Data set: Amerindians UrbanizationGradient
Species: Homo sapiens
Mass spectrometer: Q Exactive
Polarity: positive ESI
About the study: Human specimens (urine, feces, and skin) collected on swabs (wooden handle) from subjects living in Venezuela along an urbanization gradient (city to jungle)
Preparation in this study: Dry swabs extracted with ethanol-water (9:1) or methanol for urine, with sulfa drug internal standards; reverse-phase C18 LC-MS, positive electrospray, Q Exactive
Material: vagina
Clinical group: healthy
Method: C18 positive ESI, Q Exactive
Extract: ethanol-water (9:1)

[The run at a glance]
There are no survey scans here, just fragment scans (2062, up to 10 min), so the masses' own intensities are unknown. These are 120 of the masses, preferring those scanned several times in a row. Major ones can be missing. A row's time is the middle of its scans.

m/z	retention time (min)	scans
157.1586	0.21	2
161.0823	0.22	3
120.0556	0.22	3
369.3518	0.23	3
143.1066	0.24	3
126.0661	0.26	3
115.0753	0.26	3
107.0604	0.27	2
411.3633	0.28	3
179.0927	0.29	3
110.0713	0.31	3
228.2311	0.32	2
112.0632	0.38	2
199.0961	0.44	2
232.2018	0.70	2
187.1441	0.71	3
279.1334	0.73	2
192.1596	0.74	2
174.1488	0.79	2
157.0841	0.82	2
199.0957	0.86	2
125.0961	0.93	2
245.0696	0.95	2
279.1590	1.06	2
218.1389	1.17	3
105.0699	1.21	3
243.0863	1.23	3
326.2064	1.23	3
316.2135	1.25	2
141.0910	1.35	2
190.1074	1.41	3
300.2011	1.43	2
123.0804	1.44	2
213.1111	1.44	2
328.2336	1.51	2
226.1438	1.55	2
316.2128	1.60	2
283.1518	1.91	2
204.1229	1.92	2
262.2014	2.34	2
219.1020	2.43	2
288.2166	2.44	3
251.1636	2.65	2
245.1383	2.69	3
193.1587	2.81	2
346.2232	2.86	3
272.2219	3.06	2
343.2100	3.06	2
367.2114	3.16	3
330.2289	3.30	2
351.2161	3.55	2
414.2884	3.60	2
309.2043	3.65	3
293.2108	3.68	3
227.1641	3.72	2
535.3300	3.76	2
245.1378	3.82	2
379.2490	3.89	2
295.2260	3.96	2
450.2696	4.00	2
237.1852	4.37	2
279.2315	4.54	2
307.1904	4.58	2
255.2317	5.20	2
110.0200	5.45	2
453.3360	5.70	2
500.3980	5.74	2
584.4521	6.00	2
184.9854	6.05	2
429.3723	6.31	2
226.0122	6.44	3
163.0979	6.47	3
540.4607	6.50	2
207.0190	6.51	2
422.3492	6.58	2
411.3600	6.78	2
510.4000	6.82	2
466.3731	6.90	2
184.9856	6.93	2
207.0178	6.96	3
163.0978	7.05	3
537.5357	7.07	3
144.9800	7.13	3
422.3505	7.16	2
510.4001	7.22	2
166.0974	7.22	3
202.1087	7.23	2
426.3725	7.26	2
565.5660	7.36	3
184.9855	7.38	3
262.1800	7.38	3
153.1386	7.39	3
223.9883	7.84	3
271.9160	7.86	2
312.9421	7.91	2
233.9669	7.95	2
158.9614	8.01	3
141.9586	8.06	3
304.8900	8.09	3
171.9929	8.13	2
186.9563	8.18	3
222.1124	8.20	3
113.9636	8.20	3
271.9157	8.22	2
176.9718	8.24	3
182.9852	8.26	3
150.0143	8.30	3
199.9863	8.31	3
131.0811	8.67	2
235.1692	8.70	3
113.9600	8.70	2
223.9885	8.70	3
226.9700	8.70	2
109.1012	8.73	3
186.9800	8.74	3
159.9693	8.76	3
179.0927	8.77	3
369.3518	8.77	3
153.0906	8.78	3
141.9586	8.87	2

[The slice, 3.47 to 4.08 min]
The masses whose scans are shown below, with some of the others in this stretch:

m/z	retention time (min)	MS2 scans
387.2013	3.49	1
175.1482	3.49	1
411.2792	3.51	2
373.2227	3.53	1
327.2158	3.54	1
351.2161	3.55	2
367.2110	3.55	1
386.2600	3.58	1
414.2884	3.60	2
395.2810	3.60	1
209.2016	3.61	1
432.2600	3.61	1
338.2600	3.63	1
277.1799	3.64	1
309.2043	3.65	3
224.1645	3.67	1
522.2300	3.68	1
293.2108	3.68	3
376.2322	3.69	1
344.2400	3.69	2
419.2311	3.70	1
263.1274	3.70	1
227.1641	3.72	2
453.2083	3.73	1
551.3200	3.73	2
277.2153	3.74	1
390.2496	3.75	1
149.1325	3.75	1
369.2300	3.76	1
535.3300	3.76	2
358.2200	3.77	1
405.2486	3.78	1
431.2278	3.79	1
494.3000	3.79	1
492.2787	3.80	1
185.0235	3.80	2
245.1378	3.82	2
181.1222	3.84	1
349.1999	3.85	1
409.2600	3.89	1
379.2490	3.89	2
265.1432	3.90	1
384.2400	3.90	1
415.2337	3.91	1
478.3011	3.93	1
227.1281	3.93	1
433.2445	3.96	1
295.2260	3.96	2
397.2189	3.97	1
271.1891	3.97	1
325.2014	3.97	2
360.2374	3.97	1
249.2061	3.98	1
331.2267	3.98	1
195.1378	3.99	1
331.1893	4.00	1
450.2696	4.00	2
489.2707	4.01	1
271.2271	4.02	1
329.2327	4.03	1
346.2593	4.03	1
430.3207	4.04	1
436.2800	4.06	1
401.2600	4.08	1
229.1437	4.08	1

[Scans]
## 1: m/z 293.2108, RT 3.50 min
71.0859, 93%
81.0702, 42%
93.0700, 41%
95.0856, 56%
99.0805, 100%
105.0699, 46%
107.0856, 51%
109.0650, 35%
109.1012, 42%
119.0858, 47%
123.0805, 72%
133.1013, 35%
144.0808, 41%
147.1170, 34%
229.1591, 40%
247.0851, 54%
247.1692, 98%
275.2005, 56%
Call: Ion formula C18H29O3+; adduct and structure open.
Assigned peaks:
- 275.2005 C18H27O2+ (H2O lost)
- 247.1692 C16H23O2+ (C2H6O lost)
- 229.1591 C16H21O+
- 147.1170 C11H15+
- 133.1013 C10H13+
- 123.0805 C8H11O+
- 119.0858 C9H11+
- 109.1012 C8H13+
- 109.0650 C7H9O+
- 107.0856 C8H11+
- 105.0699 C8H9+
- 99.0805 C6H11O+
- 95.0856 C7H11+
- 93.0700 C7H9+
- 81.0702 C6H9+
- 71.0859 C5H11+

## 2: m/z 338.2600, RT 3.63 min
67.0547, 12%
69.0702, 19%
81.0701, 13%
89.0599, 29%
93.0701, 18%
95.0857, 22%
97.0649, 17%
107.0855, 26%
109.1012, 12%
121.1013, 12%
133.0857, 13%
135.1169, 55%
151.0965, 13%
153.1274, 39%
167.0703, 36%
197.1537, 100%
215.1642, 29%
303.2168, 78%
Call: By mass alone: 135.1169 C10H15+, 109.1012 C8H13+, 107.0855 C8H11+, 95.0857 C7H11+, 93.0701 C7H9+, 89.0599 C4H9O2+, 81.0701 C6H9+, 69.0702 C5H9+, 67.0547 C5H7+. Often a marker: 89.0599 (polyethylene glycol unit); isomers are possible.

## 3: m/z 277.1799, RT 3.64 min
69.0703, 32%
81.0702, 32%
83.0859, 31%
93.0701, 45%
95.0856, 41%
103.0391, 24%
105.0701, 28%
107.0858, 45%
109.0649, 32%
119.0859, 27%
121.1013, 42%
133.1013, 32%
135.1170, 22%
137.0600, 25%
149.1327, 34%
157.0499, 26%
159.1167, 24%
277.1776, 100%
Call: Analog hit: FA 18:4;O | [M+H-H2O]+ | delta +1.9793 | +O -CH2. That gives C17H25O3+. The formula is firmer than the structure.
Assigned peaks:
- 277.1776 precursor
- 159.1167 C12H15+
- 137.0600 C8H9O2+
- 135.1170 C10H15+
- 133.1013 C10H13+
- 119.0859 C9H11+
- 109.0649 C7H9O+
- 107.0858 C8H11+
- 105.0701 C8H9+
- 95.0856 C7H11+
- 93.0701 C7H9+
- 83.0859 C6H11+
- 81.0702 C6H9+
- 69.0703 C5H9+

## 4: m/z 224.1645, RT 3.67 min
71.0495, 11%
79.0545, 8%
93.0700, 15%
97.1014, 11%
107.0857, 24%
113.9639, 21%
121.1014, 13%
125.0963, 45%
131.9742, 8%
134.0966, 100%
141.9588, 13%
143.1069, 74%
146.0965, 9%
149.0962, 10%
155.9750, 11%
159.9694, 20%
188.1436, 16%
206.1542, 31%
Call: Ion formula C13H22NO2+; adduct and structure open.
Assigned peaks:
- 206.1542 C13H20NO+ (H2O lost)
- 188.1436 C13H18N+ (2 H2O lost)
- 149.0962 C10H13O+ (C3H9NO lost)
- 146.0965 C10H12N+
- 143.1069 C8H15O2+ (C5H7N lost)
- 134.0966 C9H12N+ (C4H10O2 lost)
- 125.0963 C8H13O+ (C5H9NO lost)
- 107.0857 C8H11+
- 97.1014 C7H13+
- 93.0700 C7H9+
- 79.0545 C6H7+
- 71.0495 C4H7O+

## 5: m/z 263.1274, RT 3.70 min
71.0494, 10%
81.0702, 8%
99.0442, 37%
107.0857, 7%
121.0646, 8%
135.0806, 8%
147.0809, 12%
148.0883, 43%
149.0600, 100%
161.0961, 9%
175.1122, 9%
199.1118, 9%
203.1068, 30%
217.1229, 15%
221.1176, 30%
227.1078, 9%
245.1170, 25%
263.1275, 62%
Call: Ion formula C15H19O4+; adduct and structure open.
Assigned peaks:
- 263.1275 precursor
- 245.1170 C15H17O3+ (H2O lost)
- 227.1078 C15H15O2+ (2 H2O lost)
- 221.1176 C13H17O3+ (C2H2O lost)
- 217.1229 C14H17O2+ (CH2O2 lost)
- 203.1068 C13H15O2+ (C2H4O2 lost)
- 199.1118 C14H15O+ (CH2O2 + H2O lost)
- 175.1122 C12H15O+ (C3H4O3 lost)
- 161.0961 C11H13O+
- 149.0600 C9H9O2+
- 148.0883 C10H12O+•
- 147.0809 C10H11O+
- 135.0806 C9H11O+
- 121.0646 C8H9O+
- 107.0857 C8H11+
- 99.0442 C5H7O2+
- 81.0702 C6H9+
- 71.0494 C4H7O+

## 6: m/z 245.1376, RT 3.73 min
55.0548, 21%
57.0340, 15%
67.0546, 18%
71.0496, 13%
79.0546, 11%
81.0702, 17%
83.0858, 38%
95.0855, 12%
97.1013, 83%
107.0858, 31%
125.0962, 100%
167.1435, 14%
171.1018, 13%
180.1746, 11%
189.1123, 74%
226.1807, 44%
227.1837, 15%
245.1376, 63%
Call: Level 3: related to the [M+H]+ ion of Diethyl 2-methyl-3-oxosuccinate, CCOC(=O)C(=O)C(C)C(=O)OCC, with +C3H6 (+42.0470 Da). That gives C12H20O5 ([M+H]+). The scaffold is a hypothesis.
Assigned peaks:
- 245.1376 precursor
- 189.1123 C9H17O4+ (C3H4O lost)
- 171.1018 C9H15O3+ (C3H6O2 lost)
- 167.1435 C11H19O+ (CH2O4 lost)
- 125.0962 C8H13O+
- 107.0858 C8H11+
- 97.1013 C7H13+
- 83.0858 C6H11+
- 81.0702 C6H9+
- 79.0546 C6H7+
- 71.0496 C4H7O+
- 67.0546 C5H7+
- 57.0340 C3H5O+
- 55.0548 C4H7+

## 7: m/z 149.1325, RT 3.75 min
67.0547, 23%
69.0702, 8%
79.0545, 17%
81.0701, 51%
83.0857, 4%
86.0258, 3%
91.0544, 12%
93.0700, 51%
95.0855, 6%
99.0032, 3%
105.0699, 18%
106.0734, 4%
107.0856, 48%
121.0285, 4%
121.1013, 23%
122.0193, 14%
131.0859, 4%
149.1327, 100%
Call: Ion formula C11H17+; adduct and structure open.
Assigned peaks:
- 149.1327 precursor
- 107.0856 C8H11+ (C3H6 lost)
- 105.0699 C8H9+ (C3H8 lost)
- 95.0855 C7H11+ (C4H6 lost)
- 93.0700 C7H9+ (C4H8 lost)
- 91.0544 C7H7+ (C4H10 lost)
- 83.0857 C6H11+ (C5H6 lost)
- 81.0701 C6H9+ (C5H8 lost)
- 79.0545 C6H7+ (C5H10 lost)
- 69.0702 C5H9+ (C6H8 lost)
- 67.0547 C5H7+ (C6H10 lost)

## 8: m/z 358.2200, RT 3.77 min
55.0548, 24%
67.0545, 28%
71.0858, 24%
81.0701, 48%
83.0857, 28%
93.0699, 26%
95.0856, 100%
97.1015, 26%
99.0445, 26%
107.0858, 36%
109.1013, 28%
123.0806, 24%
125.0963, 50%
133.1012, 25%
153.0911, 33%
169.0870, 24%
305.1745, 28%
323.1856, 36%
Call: Ion formula C18H32NO6+; adduct and structure open.
Assigned peaks:
- 323.1856 C18H27O5+ (H2O + NH3 lost)
- 305.1745 C18H25O4+ (2 H2O + NH3 lost)
- 169.0870 C9H13O3+
- 153.0911 C9H13O2+
- 133.1012 C10H13+
- 125.0963 C8H13O+
- 123.0806 C8H11O+
- 109.1013 C8H13+
- 107.0858 C8H11+
- 99.0445 C5H7O2+
- 97.1015 C7H13+
- 95.0856 C7H11+
- 93.0699 C7H9+
- 83.0857 C6H11+
- 81.0701 C6H9+
- 71.0858 C5H11+
- 67.0545 C5H7+
- 55.0548 C4H7+

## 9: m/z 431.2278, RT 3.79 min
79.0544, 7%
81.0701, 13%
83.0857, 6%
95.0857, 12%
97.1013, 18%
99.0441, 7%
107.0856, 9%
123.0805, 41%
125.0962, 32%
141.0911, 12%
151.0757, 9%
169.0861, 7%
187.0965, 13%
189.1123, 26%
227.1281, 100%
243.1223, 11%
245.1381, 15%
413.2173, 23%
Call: Ion formula C21H35O9+; adduct and structure open.
Assigned peaks:
- 413.2173 C21H33O8+ (H2O lost)
- 245.1381 C12H21O5+
- 243.1223 C12H19O5+
- 227.1281 C12H19O4+
- 189.1123 C9H17O4+
- 187.0965 C9H15O4+
- 169.0861 C9H13O3+
- 151.0757 C9H11O2+
- 141.0911 C8H13O2+
- 125.0962 C8H13O+
- 123.0805 C8H11O+
- 107.0856 C8H11+
- 99.0441 C5H7O2+
- 97.1013 C7H13+
- 95.0857 C7H11+
- 83.0857 C6H11+
- 81.0701 C6H9+
- 79.0544 C6H7+

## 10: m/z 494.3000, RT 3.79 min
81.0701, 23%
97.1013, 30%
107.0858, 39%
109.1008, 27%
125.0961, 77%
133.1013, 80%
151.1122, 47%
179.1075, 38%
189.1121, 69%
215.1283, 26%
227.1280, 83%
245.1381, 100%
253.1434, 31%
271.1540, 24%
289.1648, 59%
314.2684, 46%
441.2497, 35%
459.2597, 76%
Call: Ion formula C23H44NO10+; adduct and structure open.
Assigned peaks:
- 459.2597 C23H39O9+ (H2O + NH3 lost)
- 441.2497 C23H37O8+ (2 H2O + NH3 lost)
- 314.2684 C18H36NO3+
- 289.1648 C14H25O6+
- 271.1540 C14H23O5+
- 253.1434 C14H21O4+
- 245.1381 C12H21O5+
- 227.1280 C12H19O4+
- 215.1283 C11H19O4+
- 189.1121 C9H17O4+
- 179.1075 C11H15O2+
- 151.1122 C10H15O+
- 133.1013 C10H13+
- 125.0961 C8H13O+
- 109.1008 C8H13+
- 107.0858 C8H11+
- 97.1013 C7H13+
- 81.0701 C6H9+

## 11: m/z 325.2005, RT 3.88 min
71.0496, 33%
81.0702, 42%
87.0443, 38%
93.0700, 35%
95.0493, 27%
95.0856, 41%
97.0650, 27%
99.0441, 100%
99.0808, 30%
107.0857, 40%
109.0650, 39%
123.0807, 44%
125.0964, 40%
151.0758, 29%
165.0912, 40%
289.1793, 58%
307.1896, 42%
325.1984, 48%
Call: Ion formula C18H29O5+; adduct and structure open.
Assigned peaks:
- 325.1984 precursor
- 307.1896 C18H27O4+ (H2O lost)
- 289.1793 C18H25O3+ (2 H2O lost)
- 165.0912 C10H13O2+
- 151.0758 C9H11O2+
- 125.0964 C8H13O+
- 123.0807 C8H11O+
- 109.0650 C7H9O+
- 107.0857 C8H11+
- 99.0808 C6H11O+
- 99.0441 C5H7O2+
- 97.0650 C6H9O+
- 95.0856 C7H11+
- 95.0493 C6H7O+
- 93.0700 C7H9+
- 87.0443 C4H7O2+
- 81.0702 C6H9+
- 71.0496 C4H7O+

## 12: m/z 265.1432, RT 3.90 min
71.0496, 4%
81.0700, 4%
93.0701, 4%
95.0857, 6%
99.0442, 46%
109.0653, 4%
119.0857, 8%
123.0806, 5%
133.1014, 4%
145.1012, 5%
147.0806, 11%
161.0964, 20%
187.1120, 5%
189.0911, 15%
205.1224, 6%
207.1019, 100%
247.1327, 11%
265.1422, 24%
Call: Ion formula C15H21O4+; adduct and structure open.
Assigned peaks:
- 265.1422 precursor
- 247.1327 C15H19O3+ (H2O lost)
- 207.1019 C12H15O3+ (C3H6O lost)
- 205.1224 C13H17O2+ (C2H4O2 lost)
- 189.0911 C12H13O2+ (C3H8O2 lost)
- 187.1120 C13H15O+ (C2H6O3 lost)
- 161.0964 C11H13O+
- 147.0806 C10H11O+
- 145.1012 C11H13+
- 133.1014 C10H13+
- 123.0806 C8H11O+
- 119.0857 C9H11+
- 99.0442 C5H7O2+
- 95.0857 C7H11+
- 93.0701 C7H9+
- 71.0496 C4H7O+

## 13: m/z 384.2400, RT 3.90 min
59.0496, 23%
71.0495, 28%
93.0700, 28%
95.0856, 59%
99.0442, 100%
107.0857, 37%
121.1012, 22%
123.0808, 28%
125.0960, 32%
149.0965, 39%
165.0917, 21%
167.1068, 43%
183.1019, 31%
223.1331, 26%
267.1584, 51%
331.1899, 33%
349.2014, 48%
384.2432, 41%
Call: Likely formula C20H30O6 ([M+NH4]+, ion C20H34NO6+).
Assigned peaks:
- 349.2014 C20H29O5+ (H2O + NH3 lost)
- 331.1899 C20H27O4+ (2 H2O + NH3 lost)
- 267.1584 C15H23O4+
- 223.1331 C13H19O3+
- 183.1019 C10H15O3+
- 167.1068 C10H15O2+
- 165.0917 C10H13O2+
- 149.0965 C10H13O+
- 125.0960 C8H13O+
- 123.0808 C8H11O+
- 107.0857 C8H11+
- 99.0442 C5H7O2+
- 95.0856 C7H11+
- 93.0700 C7H9+
- 71.0495 C4H7O+
- 59.0496 C3H7O+

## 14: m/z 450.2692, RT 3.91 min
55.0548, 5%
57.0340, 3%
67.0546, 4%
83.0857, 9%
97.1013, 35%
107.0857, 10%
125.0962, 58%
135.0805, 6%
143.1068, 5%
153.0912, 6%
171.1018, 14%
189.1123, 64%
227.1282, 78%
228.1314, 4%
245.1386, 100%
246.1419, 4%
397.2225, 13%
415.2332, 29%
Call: Tentative composition C21H40NO9+.
Assigned peaks:
- 415.2332 C21H35O8+ (H2O + NH3 lost)
- 397.2225 C21H33O7+ (2 H2O + NH3 lost)
- 245.1386 C12H21O5+
- 227.1282 C12H19O4+
- 189.1123 C9H17O4+
- 171.1018 C9H15O3+
- 153.0912 C9H13O2+
- 143.1068 C8H15O2+
- 135.0805 C9H11O+
- 125.0962 C8H13O+
- 107.0857 C8H11+
- 97.1013 C7H13+
- 83.0857 C6H11+
- 67.0546 C5H7+
- 55.0548 C4H7+

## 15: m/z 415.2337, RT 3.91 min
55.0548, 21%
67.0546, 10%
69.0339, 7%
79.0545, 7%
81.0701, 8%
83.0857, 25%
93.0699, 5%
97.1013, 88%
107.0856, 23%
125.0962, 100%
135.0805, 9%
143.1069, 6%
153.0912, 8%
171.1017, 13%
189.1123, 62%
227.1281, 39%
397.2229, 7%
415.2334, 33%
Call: Ion formula C21H35O8+; adduct and structure open.
Assigned peaks:
- 415.2334 precursor
- 397.2229 C21H33O7+ (H2O lost)
- 227.1281 C12H19O4+
- 189.1123 C9H17O4+
- 171.1017 C9H15O3+
- 153.0912 C9H13O2+
- 143.1069 C8H15O2+
- 135.0805 C9H11O+
- 125.0962 C8H13O+
- 107.0856 C8H11+
- 97.1013 C7H13+
- 93.0699 C7H9+
- 83.0857 C6H11+
- 81.0701 C6H9+
- 79.0545 C6H7+
- 69.0339 C4H5O+
- 67.0546 C5H7+
- 55.0548 C4H7+

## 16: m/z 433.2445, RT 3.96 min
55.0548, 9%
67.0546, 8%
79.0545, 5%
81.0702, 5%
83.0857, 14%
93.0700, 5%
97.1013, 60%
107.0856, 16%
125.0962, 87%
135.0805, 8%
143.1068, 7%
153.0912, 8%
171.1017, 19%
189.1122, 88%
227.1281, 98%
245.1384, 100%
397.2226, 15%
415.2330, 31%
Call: Tentative composition C21H37O9+.
Assigned peaks:
- 415.2330 C21H35O8+ (H2O lost)
- 397.2226 C21H33O7+ (2 H2O lost)
- 245.1384 C12H21O5+
- 227.1281 C12H19O4+
- 189.1122 C9H17O4+
- 171.1017 C9H15O3+
- 153.0912 C9H13O2+
- 143.1068 C8H15O2+
- 135.0805 C9H11O+
- 125.0962 C8H13O+
- 107.0856 C8H11+
- 97.1013 C7H13+
- 93.0700 C7H9+
- 83.0857 C6H11+
- 81.0702 C6H9+
- 79.0545 C6H7+
- 67.0546 C5H7+
- 55.0548 C4H7+

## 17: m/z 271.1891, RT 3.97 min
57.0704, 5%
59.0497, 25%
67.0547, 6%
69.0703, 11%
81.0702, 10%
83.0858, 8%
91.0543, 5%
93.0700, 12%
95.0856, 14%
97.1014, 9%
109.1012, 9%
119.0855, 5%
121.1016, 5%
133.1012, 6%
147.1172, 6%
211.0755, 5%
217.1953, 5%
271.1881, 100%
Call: Level 3: related to the [M+H]+ ion of Nephrosteranic acid, CCCCCCCCCCCC1OC(=O)C(C)C1C(=O)O, with -C2H4 (-28.0313 Da). Ion C15H27O4+, neutral C15H26O4. The scaffold is a hypothesis.
Assigned peaks:
- 271.1881 precursor
- 147.1172 C11H15+
- 133.1012 C10H13+
- 119.0855 C9H11+
- 109.1012 C8H13+
- 97.1014 C7H13+
- 95.0856 C7H11+
- 93.0700 C7H9+
- 91.0543 C7H7+
- 83.0858 C6H11+
- 81.0702 C6H9+
- 69.0703 C5H9+
- 67.0547 C5H7+
- 57.0704 C4H9+

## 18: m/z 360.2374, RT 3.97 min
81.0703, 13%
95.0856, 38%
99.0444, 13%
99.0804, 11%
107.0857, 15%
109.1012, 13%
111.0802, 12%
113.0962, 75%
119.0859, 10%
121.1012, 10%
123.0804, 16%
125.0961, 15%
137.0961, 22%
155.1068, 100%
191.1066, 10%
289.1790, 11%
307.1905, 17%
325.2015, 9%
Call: Likely formula C18H30O6 ([M+NH4]+, ion C18H34NO6+).
Assigned peaks:
- 325.2015 C18H29O5+ (H2O + NH3 lost)
- 307.1905 C18H27O4+ (2 H2O + NH3 lost)
- 289.1790 C18H25O3+
- 191.1066 C12H15O2+
- 155.1068 C9H15O2+
- 137.0961 C9H13O+
- 125.0961 C8H13O+
- 123.0804 C8H11O+
- 119.0859 C9H11+
- 113.0962 C7H13O+
- 111.0802 C7H11O+
- 109.1012 C8H13+
- 107.0857 C8H11+
- 99.0804 C6H11O+
- 99.0444 C5H7O2+
- 95.0856 C7H11+
- 81.0703 C6H9+

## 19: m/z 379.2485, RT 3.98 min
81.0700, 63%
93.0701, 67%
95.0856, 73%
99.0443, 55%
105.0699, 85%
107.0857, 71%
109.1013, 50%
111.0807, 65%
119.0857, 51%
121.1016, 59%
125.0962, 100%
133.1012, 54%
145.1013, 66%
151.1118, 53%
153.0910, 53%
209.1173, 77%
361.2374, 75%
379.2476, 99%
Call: Ion formula C22H35O5+; adduct and structure open.
Assigned peaks:
- 379.2476 precursor
- 361.2374 C22H33O4+ (H2O lost)
- 209.1173 C12H17O3+
- 153.0910 C9H13O2+
- 151.1118 C10H15O+
- 145.1013 C11H13+
- 133.1012 C10H13+
- 125.0962 C8H13O+
- 119.0857 C9H11+
- 111.0807 C7H11O+
- 109.1013 C8H13+
- 107.0857 C8H11+
- 105.0699 C8H9+
- 99.0443 C5H7O2+
- 95.0856 C7H11+
- 93.0701 C7H9+
- 81.0700 C6H9+

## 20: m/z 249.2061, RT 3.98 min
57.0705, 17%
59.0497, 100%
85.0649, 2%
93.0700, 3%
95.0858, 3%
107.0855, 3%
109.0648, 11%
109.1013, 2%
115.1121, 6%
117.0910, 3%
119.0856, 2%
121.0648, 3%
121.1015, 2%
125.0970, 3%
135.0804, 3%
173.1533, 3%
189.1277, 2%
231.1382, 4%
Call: Likely formula C13H28O4 ([M+H]+, ion C13H29O4+). Class: Organooxygen compounds.
Assigned peaks:
- 115.1121 C7H15O+
- 109.0648 C7H9O+
- 59.0497 C3H7O+
- 57.0705 C4H9+

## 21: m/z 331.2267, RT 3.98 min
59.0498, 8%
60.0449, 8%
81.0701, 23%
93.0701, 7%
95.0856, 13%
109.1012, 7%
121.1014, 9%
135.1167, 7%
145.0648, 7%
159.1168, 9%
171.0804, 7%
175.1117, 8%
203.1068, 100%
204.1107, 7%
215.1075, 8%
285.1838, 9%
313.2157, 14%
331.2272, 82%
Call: Ion formula C21H31O3+; adduct and structure open.
Assigned peaks:
- 331.2272 precursor
- 313.2157 C21H29O2+ (H2O lost)
- 285.1838 C19H25O2+ (C2H6O lost)
- 215.1075 C14H15O2+
- 203.1068 C13H15O2+
- 175.1117 C12H15O+
- 171.0804 C12H11O+
- 159.1168 C12H15+
- 145.0648 C10H9O+
- 135.1167 C10H15+
- 109.1012 C8H13+
- 95.0856 C7H11+
- 93.0701 C7H9+
- 81.0701 C6H9+
- 59.0498 C3H7O+

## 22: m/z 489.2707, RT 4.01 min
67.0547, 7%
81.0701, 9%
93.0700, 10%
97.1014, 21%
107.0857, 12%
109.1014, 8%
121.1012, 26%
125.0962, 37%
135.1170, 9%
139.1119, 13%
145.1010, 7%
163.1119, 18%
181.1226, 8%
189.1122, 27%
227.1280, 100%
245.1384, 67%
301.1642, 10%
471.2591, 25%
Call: Ion formula C24H41O10+; adduct and structure open.
Assigned peaks:
- 471.2591 C24H39O9+ (H2O lost)
- 301.1642 C15H25O6+
- 245.1384 C12H21O5+
- 227.1280 C12H19O4+
- 189.1122 C9H17O4+
- 181.1226 C11H17O2+
- 163.1119 C11H15O+
- 145.1010 C11H13+
- 139.1119 C9H15O+
- 135.1170 C10H15+
- 125.0962 C8H13O+
- 109.1014 C8H13+
- 107.0857 C8H11+
- 97.1014 C7H13+
- 93.0700 C7H9+
- 81.0701 C6H9+
- 67.0547 C5H7+

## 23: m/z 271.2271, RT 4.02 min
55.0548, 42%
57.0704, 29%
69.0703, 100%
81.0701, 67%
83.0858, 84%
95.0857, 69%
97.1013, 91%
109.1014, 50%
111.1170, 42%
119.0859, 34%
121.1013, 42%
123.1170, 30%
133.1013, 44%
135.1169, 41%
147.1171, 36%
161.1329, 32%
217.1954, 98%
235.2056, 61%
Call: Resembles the [M+H]+ spectrum of 16-hydroxypalmitic acid (O=C(O)CCCCCCCCCCCCCCCO, m/z 273.2424); the precursor differs by -H2. Ion C16H31O3+, neutral C16H30O3. Most simply two fewer hydrogens (one more ring or double bond), position undetermined. Treat the relationship as a lead only.
Assigned peaks:
- 235.2056 C16H27O+ (2 H2O lost)
- 217.1954 C16H25+ (3 H2O lost)
- 147.1171 C11H15+
- 135.1169 C10H15+
- 133.1013 C10H13+
- 123.1170 C9H15+
- 119.0859 C9H11+
- 111.1170 C8H15+
- 109.1014 C8H13+
- 97.1013 C7H13+
- 95.0857 C7H11+
- 83.0858 C6H11+
- 81.0701 C6H9+
- 69.0703 C5H9+
- 57.0704 C4H9+
- 55.0548 C4H7+

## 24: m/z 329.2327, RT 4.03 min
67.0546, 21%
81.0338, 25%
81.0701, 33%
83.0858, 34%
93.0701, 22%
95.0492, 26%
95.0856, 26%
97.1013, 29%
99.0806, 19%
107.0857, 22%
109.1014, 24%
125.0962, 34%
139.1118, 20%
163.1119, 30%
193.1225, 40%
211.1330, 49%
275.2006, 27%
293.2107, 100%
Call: Ion formula C18H33O5+; adduct and structure open.
Assigned peaks:
- 293.2107 C18H29O3+ (2 H2O lost)
- 275.2006 C18H27O2+ (3 H2O lost)
- 211.1330 C12H19O3+
- 163.1119 C11H15O+
- 139.1118 C9H15O+
- 125.0962 C8H13O+
- 109.1014 C8H13+
- 107.0857 C8H11+
- 99.0806 C6H11O+
- 97.1013 C7H13+
- 95.0856 C7H11+
- 95.0492 C6H7O+
- 93.0701 C7H9+
- 83.0858 C6H11+
- 81.0701 C6H9+
- 81.0338 C5H5O+
- 67.0546 C5H7+

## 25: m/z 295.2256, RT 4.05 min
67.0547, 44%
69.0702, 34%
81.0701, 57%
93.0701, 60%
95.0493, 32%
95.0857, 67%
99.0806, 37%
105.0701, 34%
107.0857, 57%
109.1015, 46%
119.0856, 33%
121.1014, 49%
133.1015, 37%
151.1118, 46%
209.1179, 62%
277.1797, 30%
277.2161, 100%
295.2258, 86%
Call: Ion formula C18H31O3+; adduct and structure open.
Assigned peaks:
- 295.2258 precursor
- 277.2161 C18H29O2+ (H2O lost)
- 209.1179 C12H17O3+ (C6H14 lost)
- 151.1118 C10H15O+
- 133.1015 C10H13+
- 119.0856 C9H11+
- 109.1015 C8H13+
- 107.0857 C8H11+
- 105.0701 C8H9+
- 99.0806 C6H11O+
- 95.0857 C7H11+
- 95.0493 C6H7O+
- 93.0701 C7H9+
- 81.0701 C6H9+
- 69.0702 C5H9+
- 67.0547 C5H7+

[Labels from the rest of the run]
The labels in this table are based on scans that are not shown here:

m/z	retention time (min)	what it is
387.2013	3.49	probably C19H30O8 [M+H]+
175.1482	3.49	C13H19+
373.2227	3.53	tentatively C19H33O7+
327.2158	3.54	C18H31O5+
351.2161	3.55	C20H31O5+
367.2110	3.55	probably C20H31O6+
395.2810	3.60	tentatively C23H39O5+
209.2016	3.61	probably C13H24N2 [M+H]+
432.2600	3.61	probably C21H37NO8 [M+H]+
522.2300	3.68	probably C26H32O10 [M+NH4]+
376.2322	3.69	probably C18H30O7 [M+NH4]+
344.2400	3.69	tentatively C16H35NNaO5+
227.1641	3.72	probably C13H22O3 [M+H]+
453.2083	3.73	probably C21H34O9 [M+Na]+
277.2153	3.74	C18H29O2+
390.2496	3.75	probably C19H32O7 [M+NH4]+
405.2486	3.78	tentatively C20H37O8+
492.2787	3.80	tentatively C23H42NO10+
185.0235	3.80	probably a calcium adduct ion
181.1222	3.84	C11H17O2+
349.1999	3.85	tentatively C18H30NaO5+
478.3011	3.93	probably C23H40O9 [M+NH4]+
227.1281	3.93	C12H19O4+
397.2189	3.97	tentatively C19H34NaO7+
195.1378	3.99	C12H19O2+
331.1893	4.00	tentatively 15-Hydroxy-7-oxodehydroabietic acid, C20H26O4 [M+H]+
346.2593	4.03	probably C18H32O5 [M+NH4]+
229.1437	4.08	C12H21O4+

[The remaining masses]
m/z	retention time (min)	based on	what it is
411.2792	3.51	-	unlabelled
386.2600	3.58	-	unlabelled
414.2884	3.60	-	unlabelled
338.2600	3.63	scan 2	unlabelled
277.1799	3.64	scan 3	C17H25O3+
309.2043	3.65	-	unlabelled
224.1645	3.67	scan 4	C13H22NO2+
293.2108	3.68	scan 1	C18H29O3+
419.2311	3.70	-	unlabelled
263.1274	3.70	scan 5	C15H19O4+
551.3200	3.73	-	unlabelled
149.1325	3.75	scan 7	C11H17+
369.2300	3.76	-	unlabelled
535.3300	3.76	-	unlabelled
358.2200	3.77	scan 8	C18H32NO6+
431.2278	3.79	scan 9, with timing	probably [M+H]+ of the molecule that gives 453.2083 (C21H34O9)
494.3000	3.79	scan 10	C23H44NO10+
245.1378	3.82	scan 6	probably C12H20O5 [M+H]+
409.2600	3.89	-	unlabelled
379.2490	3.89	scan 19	C22H35O5+
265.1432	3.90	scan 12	C15H21O4+
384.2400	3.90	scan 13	probably C20H30O6 [M+NH4]+
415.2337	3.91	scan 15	C21H35O8+
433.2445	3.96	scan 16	tentatively C21H37O9+
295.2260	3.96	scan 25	C18H31O3+
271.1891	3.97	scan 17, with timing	probably C15H26O4 [M+H]+, though it may just be [M+Na]+ of the molecule that gives 249.2061 (C13H28O4)
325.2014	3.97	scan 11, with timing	probably [M+H-H2O]+ of the molecule that gives 360.2374 (C18H30O6)
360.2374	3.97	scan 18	probably C18H30O6 [M+NH4]+
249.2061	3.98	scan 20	probably C13H28O4 [M+H]+
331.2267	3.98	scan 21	C21H31O3+
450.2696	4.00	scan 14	tentatively C21H40NO9+
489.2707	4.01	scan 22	C24H41O10+
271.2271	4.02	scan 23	probably C16H30O3 [M+H]+
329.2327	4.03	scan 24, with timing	probably [M+H]+ of the molecule that gives 346.2593 (C18H32O5)
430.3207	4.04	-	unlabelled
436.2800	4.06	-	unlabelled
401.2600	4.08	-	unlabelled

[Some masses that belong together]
- At 3.73 min, 2 masses probably come from one molecule, C21H34O9: 453.2083 [M+Na]+ and 431.2278 [M+H]+.
- At 3.97 min, 2 masses probably come from one molecule, C18H30O6: 360.2374 [M+NH4]+ and 325.2014 [M+H-H2O]+.
- At 4.03 min, 2 masses probably come from one molecule, C18H32O5: 346.2593 [M+NH4]+ and 329.2327 [M+H]+.